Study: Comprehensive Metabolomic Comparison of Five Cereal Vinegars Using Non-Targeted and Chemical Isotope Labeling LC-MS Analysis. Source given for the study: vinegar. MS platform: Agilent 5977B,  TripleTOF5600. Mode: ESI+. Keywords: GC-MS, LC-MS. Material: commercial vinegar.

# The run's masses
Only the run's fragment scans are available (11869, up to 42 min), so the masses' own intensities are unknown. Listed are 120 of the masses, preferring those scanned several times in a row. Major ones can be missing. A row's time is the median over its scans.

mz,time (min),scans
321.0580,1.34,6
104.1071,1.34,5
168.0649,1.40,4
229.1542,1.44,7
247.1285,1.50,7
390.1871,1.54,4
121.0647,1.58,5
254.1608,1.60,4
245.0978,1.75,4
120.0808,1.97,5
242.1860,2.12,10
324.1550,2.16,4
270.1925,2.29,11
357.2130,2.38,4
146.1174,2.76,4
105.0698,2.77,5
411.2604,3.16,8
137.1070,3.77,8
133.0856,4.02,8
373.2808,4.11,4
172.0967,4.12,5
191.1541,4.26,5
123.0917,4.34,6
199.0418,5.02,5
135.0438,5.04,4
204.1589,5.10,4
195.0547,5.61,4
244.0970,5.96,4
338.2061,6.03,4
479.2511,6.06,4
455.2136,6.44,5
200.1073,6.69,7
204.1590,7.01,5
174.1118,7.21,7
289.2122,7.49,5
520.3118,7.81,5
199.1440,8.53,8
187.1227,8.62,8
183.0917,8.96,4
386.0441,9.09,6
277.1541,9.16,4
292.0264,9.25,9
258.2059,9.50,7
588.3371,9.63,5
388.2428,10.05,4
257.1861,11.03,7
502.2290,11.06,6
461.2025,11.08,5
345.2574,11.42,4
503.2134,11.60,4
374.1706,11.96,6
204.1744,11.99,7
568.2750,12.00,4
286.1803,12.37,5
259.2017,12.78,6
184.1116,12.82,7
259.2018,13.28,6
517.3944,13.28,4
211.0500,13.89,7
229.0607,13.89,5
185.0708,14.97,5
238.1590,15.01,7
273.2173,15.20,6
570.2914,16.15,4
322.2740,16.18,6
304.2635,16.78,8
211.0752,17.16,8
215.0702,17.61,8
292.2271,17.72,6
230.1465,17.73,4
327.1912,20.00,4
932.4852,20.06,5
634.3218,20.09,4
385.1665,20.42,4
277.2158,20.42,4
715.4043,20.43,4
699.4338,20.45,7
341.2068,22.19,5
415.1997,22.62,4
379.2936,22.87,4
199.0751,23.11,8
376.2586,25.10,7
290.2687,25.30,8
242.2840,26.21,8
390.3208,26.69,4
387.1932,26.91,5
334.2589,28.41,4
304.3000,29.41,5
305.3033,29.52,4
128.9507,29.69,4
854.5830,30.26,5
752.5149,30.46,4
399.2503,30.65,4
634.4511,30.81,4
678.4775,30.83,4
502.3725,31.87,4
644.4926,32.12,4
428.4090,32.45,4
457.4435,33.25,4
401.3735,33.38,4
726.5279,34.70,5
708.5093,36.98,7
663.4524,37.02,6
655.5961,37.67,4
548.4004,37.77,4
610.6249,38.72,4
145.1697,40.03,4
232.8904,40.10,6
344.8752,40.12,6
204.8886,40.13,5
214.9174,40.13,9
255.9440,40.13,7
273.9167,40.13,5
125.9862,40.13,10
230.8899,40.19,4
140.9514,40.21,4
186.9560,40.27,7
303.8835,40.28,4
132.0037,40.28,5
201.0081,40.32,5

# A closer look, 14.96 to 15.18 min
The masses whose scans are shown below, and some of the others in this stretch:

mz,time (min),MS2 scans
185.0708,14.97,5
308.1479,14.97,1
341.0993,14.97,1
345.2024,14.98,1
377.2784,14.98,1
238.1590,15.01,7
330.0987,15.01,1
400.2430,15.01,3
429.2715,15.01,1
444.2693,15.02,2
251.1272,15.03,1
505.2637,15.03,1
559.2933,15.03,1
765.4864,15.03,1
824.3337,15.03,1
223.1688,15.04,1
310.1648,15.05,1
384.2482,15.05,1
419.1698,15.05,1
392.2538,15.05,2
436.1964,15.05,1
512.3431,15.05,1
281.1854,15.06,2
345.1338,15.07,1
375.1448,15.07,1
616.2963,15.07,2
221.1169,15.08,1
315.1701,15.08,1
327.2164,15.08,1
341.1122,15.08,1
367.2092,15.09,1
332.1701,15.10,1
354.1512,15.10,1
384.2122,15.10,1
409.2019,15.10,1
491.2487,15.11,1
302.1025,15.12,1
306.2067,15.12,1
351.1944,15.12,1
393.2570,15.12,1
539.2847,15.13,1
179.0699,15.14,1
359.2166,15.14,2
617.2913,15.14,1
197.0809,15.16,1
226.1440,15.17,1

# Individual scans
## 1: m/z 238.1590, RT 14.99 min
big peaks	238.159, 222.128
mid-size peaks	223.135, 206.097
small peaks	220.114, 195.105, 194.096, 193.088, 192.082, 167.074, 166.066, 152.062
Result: Likely formula C17H19N ([M+H]+, ion C17H20N+). Estimated probability 0.89.
Peak assignments:
194.096 C14H12N+ (loss of C3H8)
222.128 C16H16N+ (loss of CH4)
238.159 precursor

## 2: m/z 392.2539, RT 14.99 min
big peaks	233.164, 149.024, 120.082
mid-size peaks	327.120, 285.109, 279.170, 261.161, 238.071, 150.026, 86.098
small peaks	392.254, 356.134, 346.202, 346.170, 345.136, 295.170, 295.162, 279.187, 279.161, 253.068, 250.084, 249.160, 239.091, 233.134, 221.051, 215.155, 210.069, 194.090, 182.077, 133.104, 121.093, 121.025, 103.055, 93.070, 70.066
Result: Likely formula C21H33N3O4 ([M+H]+, ion C21H34N3O4+). Estimated probability 0.79.
Peak assignments:
70.066 C4H8N+
93.070 C7H9+
103.055 C8H7+
120.082 C8H10N+
149.024 C8H5O3+
215.155 C14H19N2+
233.164 C14H21N2O+
249.160 C14H21N2O2+
261.161 C15H21N2O2+
279.161 C16H23O4+
279.170 C15H23N2O3+
279.187 C19H23N2+
346.202 C20H28NO4+ (loss of CH6N2)
392.254 precursor
Possible structures for C21H33N3O4 [M+H]+ (probability):
Leu-Phe-Leu, CC(C)CC(N)C(=O)NC(Cc1ccccc1)C(=O)NC(CC(C)C)C(=O)O, p=0.10
Phe-Leu-Leu, CC(C)CC(NC(=O)C(CC(C)C)NC(=O)C(N)Cc1ccccc1)C(=O)O, p=0.06
Leu-Phe-Ile, CCC(C)C(NC(=O)C(Cc1ccccc1)NC(=O)C(N)CC(C)C)C(=O)O, p=0.06
Phe-Leu-Ile, CCC(C)C(NC(=O)C(CC(C)C)NC(=O)C(N)Cc1ccccc1)C(=O)O, p=0.06
Phe-Ile-Leu, CCC(C)C(NC(=O)C(N)Cc1ccccc1)C(=O)NC(CC(C)C)C(=O)O, p=0.05
none of these, p=0.67

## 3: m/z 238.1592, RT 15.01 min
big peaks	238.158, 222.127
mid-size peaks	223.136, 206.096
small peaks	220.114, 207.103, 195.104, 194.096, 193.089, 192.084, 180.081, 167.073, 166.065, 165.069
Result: Likely formula C17H19N ([M+H]+, ion C17H20N+). Estimated probability 0.89.
Peak assignments:
194.096 C14H12N+ (loss of C3H8)
222.127 C16H16N+ (loss of CH4)
238.158 precursor

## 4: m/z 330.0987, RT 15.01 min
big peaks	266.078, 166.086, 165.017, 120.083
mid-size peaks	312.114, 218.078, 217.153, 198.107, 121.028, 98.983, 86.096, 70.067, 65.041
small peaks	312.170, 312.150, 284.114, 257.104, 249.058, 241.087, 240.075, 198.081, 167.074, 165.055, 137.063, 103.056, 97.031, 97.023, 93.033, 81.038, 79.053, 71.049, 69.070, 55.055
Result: By mass alone: 86.096 C5H12N+, 69.070 C5H9+. Possible markers: 86.096 (leucine or isoleucine immonium).

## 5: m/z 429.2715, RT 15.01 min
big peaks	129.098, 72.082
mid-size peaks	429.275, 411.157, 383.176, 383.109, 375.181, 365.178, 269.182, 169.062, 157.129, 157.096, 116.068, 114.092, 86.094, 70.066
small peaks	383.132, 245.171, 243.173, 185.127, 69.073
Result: By mass alone: 72.082 C4H10N+, 70.066 C4H8N+. Possible markers: 70.066 (proline immonium).

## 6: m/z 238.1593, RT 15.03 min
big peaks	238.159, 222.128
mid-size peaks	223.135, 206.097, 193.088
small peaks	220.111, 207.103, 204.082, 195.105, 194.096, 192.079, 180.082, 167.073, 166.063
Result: Likely formula C17H19N ([M+H]+, ion C17H20N+). Estimated probability 0.89.
Peak assignments:
194.096 C14H12N+ (loss of C3H8)
222.128 C16H16N+ (loss of CH4)
238.159 precursor

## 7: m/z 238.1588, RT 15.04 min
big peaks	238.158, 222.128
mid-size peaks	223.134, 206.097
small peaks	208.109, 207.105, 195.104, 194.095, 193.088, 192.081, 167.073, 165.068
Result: Likely formula C17H19N ([M+H]+, ion C17H20N+). Estimated probability 0.89.
Peak assignments:
194.095 C14H12N+ (loss of C3H8)
222.128 C16H16N+ (loss of CH4)
238.158 precursor

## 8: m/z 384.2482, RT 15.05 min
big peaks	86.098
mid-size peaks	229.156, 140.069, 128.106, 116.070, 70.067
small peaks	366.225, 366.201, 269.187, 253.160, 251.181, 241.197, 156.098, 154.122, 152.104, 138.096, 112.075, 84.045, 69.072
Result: Likely formula C19H33N3O5 ([M+H]+, ion C19H34N3O5+). Estimated probability 0.97. Class: Carboxylic acids and derivatives.
Peak assignments:
86.098 C5H12N+
112.075 C6H10NO+
116.070 C5H10NO2+
128.106 C7H14NO+
154.122 C9H16NO+
229.156 C11H21N2O3+
269.187 C14H25N2O3+
Possible structures for C19H33N3O5 [M+H]+ (probability):
CCC(C)C(NC(C)=O)C(=O)NC(C(=O)N1CCCC1C(=O)O)C(C)CC (in silico), p=0.06
CCC(C)C(NC(C)=O)C(=O)NC(CC(C)C)C(=O)N1CCCC1C(=O)O (in silico), p=0.05
none of these, p=0.89

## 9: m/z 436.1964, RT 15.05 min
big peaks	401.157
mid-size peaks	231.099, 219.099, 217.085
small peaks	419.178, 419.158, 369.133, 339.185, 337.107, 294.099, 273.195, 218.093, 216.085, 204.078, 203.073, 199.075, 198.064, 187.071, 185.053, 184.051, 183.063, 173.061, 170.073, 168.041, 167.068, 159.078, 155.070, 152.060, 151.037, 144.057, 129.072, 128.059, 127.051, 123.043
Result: Likely formula C22H26O8 ([M+NH4]+, ion C22H30NO8+). Estimated probability 0.95.
Peak assignments:
216.085 C9H14NO5+
217.085 C13H13O3+
337.107 C20H17O5+
369.133 C21H21O6+
401.157 C22H25O7+ (loss of H2O + NH3)
Possible structures for C22H26O8 [M+NH4]+ (probability):
syringaresinol, COc1cc(C2OCC3C(c4cc(OC)c(O)c(OC)c4)OCC23)cc(OC)c1O, p=0.23
COc1cc2c(c(OC)c1O)C1c3c(cc(OC)c(O)c3OC)OCC(C2)C1CO, p=0.08
COc1cc2c(c(OC)c1O)OCC1Cc3cc(OC)c(O)c(OC)c3C2C1CO, p=0.04
COc1cc(C2c3cc(OC)c(O)c(OC)c3C(O)C3(C)OC23C)cc(OC)c1O, p=0.03
none of these, p=0.62

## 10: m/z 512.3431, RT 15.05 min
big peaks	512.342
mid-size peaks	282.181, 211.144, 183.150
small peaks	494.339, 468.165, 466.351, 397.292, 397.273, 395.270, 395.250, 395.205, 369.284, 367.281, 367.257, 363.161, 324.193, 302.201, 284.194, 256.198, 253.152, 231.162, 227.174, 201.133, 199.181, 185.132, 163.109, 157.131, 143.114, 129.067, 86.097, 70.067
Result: Likely formula C25H45N5O6 ([M+H]+, ion C25H46N5O6+). Estimated probability 0.94. Class: Polypeptides.
Peak assignments:
86.097 C5H12N+
163.109 C6H15N2O3+
183.150 C10H19N2O+
185.132 C14H17+
199.181 C11H23N2O+
211.144 C11H19N2O2+
282.181 C14H24N3O3+
284.194 C9H26N5O5+
324.193 C16H26N3O4+
367.281 C17H39N2O6+
369.284 C19H37N4O3+
512.342 precursor

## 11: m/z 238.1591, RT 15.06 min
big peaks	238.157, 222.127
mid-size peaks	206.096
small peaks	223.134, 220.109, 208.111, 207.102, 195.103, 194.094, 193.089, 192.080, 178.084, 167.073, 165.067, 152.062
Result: Ranked ion formulas (unconfirmed): C17H20N+ 0.91. Top candidate: [M+H]+ of C17H19N.

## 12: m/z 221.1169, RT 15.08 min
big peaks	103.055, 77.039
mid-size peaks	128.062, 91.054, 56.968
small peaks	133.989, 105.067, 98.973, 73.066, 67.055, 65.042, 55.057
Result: Likely formula C13H16O3 ([M+H]+, ion C13H17O3+). Estimated probability 0.91.
Peak assignments:
67.055 C5H7+
73.066 C4H9O+
77.039 C6H5+
91.054 C7H7+
103.055 C8H7+

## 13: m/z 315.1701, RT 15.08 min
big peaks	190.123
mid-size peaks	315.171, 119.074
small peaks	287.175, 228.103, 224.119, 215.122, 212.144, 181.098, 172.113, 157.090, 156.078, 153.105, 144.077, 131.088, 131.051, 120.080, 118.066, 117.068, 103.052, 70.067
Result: Likely formula C18H22N2O3 ([M+H]+, ion C18H23N2O3+). Estimated probability 0.80.
Peak assignments:
118.066 C8H8N+
172.113 C12H14N+
190.123 C12H16NO+
315.171 precursor

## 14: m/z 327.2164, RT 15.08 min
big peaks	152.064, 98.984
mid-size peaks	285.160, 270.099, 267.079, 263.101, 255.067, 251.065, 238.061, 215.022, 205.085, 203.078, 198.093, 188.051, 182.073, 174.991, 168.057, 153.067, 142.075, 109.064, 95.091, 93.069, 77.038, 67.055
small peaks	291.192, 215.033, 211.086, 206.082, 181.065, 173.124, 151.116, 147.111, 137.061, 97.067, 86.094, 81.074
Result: Best ion formula, uncertain: C18H31O5+. This ion alone may not settle the call. Much of the strong signal is not assigned to this ion.

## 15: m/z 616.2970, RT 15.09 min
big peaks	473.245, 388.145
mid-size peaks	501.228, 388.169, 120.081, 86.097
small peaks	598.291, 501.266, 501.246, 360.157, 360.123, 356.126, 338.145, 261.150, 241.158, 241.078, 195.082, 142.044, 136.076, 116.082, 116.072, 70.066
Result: By mass alone: 120.081 C8H10N+, 86.097 C5H12N+, 70.066 C4H8N+. Possible markers: 120.081 (phenylalanine immonium), 86.097 (leucine or isoleucine immonium).

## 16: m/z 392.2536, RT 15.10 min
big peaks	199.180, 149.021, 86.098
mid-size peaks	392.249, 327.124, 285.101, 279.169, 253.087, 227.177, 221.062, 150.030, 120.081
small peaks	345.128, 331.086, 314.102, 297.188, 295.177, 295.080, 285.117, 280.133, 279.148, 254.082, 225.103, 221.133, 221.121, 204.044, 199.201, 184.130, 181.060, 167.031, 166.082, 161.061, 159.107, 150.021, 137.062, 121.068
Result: Best ion formula, uncertain: C21H34N3O4+. Estimated probability 0.81.
Peak assignments:
86.098 C5H12N+
120.081 C8H10N+
150.030 C6H4N3O2+
161.061 C10H9O2+
166.082 C4H12N3O4+
181.060 C8H9N2O3+
199.180 C11H23N2O+
279.169 C15H23N2O3+
Possible structures for C21H33N3O4 [M+H]+ (probability):
Leu-Leu-Phe, CC(C)CC(N)C(=O)NC(CC(C)C)C(=O)NC(Cc1ccccc1)C(=O)O, p=0.15
Ile-Leu-Phe, CCC(C)C(N)C(=O)NC(CC(C)C)C(=O)NC(Cc1ccccc1)C(=O)O, p=0.11
Leu-Ile-Phe, CCC(C)C(NC(=O)C(N)CC(C)C)C(=O)NC(Cc1ccccc1)C(=O)O, p=0.10
CCCCC(N)C(=O)NC(CC(C)C)C(=O)NC(Cc1ccccc1)C(=O)O, p=0.07
Ile-Ile-Phe, CCC(C)C(N)C(=O)NC(C(=O)NC(Cc1ccccc1)C(=O)O)C(C)CC, p=0.06
none of these, p=0.51

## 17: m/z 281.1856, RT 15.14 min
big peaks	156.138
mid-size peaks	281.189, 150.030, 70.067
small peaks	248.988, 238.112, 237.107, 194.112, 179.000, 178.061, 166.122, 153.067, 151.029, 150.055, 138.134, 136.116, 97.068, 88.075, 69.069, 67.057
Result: By mass alone: 88.075 C4H10NO+, 69.069 C5H9+.

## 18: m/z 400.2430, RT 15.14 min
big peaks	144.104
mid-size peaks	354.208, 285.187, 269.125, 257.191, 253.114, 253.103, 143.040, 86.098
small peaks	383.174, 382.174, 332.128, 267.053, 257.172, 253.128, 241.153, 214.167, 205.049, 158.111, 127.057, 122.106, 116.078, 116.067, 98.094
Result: Best ion formula, uncertain: C19H34N3O6+. This ion alone may not settle the call.

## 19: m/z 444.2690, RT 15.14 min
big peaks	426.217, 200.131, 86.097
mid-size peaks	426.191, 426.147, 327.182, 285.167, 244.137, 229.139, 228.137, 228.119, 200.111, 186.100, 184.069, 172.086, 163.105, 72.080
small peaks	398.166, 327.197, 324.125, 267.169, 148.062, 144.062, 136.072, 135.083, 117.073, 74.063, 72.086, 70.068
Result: By mass alone: 86.097 C5H12N+, 72.080 C4H10N+. Possible markers: 86.097 (leucine or isoleucine immonium).

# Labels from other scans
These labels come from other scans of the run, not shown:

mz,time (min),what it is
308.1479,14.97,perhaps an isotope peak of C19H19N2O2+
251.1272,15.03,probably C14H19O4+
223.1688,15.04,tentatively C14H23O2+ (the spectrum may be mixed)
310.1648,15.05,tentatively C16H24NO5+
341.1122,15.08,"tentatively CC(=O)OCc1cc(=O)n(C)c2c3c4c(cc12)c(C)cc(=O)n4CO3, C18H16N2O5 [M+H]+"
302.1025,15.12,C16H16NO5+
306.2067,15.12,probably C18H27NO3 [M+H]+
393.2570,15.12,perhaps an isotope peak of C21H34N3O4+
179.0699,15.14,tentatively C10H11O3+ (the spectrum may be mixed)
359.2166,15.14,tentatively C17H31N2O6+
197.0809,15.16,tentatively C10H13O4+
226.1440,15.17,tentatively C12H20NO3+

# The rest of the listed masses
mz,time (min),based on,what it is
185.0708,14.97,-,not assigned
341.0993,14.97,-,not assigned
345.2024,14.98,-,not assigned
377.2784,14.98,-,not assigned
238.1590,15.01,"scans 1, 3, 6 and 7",probably C17H19N [M+H]+
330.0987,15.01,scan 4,not assigned
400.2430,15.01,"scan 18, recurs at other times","tentatively C19H34N3O6+ (perhaps background, or a peak's tail)"
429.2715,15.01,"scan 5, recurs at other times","not assigned (perhaps background, or a peak's tail)"
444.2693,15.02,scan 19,not assigned
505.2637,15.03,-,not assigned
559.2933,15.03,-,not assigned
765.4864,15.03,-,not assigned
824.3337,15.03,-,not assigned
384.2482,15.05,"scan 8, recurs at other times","probably C19H33N3O5 [M+H]+ (perhaps background, or a peak's tail)"
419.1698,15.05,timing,probably [M+H]+ of the molecule that gives 436.1964 (C22H26O8)
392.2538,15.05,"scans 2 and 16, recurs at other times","probably C21H33N3O4 [M+H]+ (perhaps background, or a peak's tail)"
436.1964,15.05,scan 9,probably C22H26O8 [M+NH4]+
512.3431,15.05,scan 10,probably C25H45N5O6 [M+H]+
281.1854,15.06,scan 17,not assigned
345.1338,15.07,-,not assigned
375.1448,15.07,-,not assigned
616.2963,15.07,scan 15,not assigned
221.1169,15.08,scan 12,probably C13H16O3 [M+H]+
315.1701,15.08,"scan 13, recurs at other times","probably C18H22N2O3 [M+H]+ (perhaps background, or a peak's tail)"
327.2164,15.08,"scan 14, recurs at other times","tentatively C18H31O5+ (the spectrum may be mixed) (perhaps background, or a peak's tail)"
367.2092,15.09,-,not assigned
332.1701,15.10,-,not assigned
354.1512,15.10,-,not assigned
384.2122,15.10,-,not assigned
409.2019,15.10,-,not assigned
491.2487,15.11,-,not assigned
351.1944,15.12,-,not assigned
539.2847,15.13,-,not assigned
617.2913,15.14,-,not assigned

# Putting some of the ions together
- At 15.05 min, 2 masses probably come from one molecule, C22H26O8: 436.1964 [M+NH4]+ and 419.1698 [M+H]+.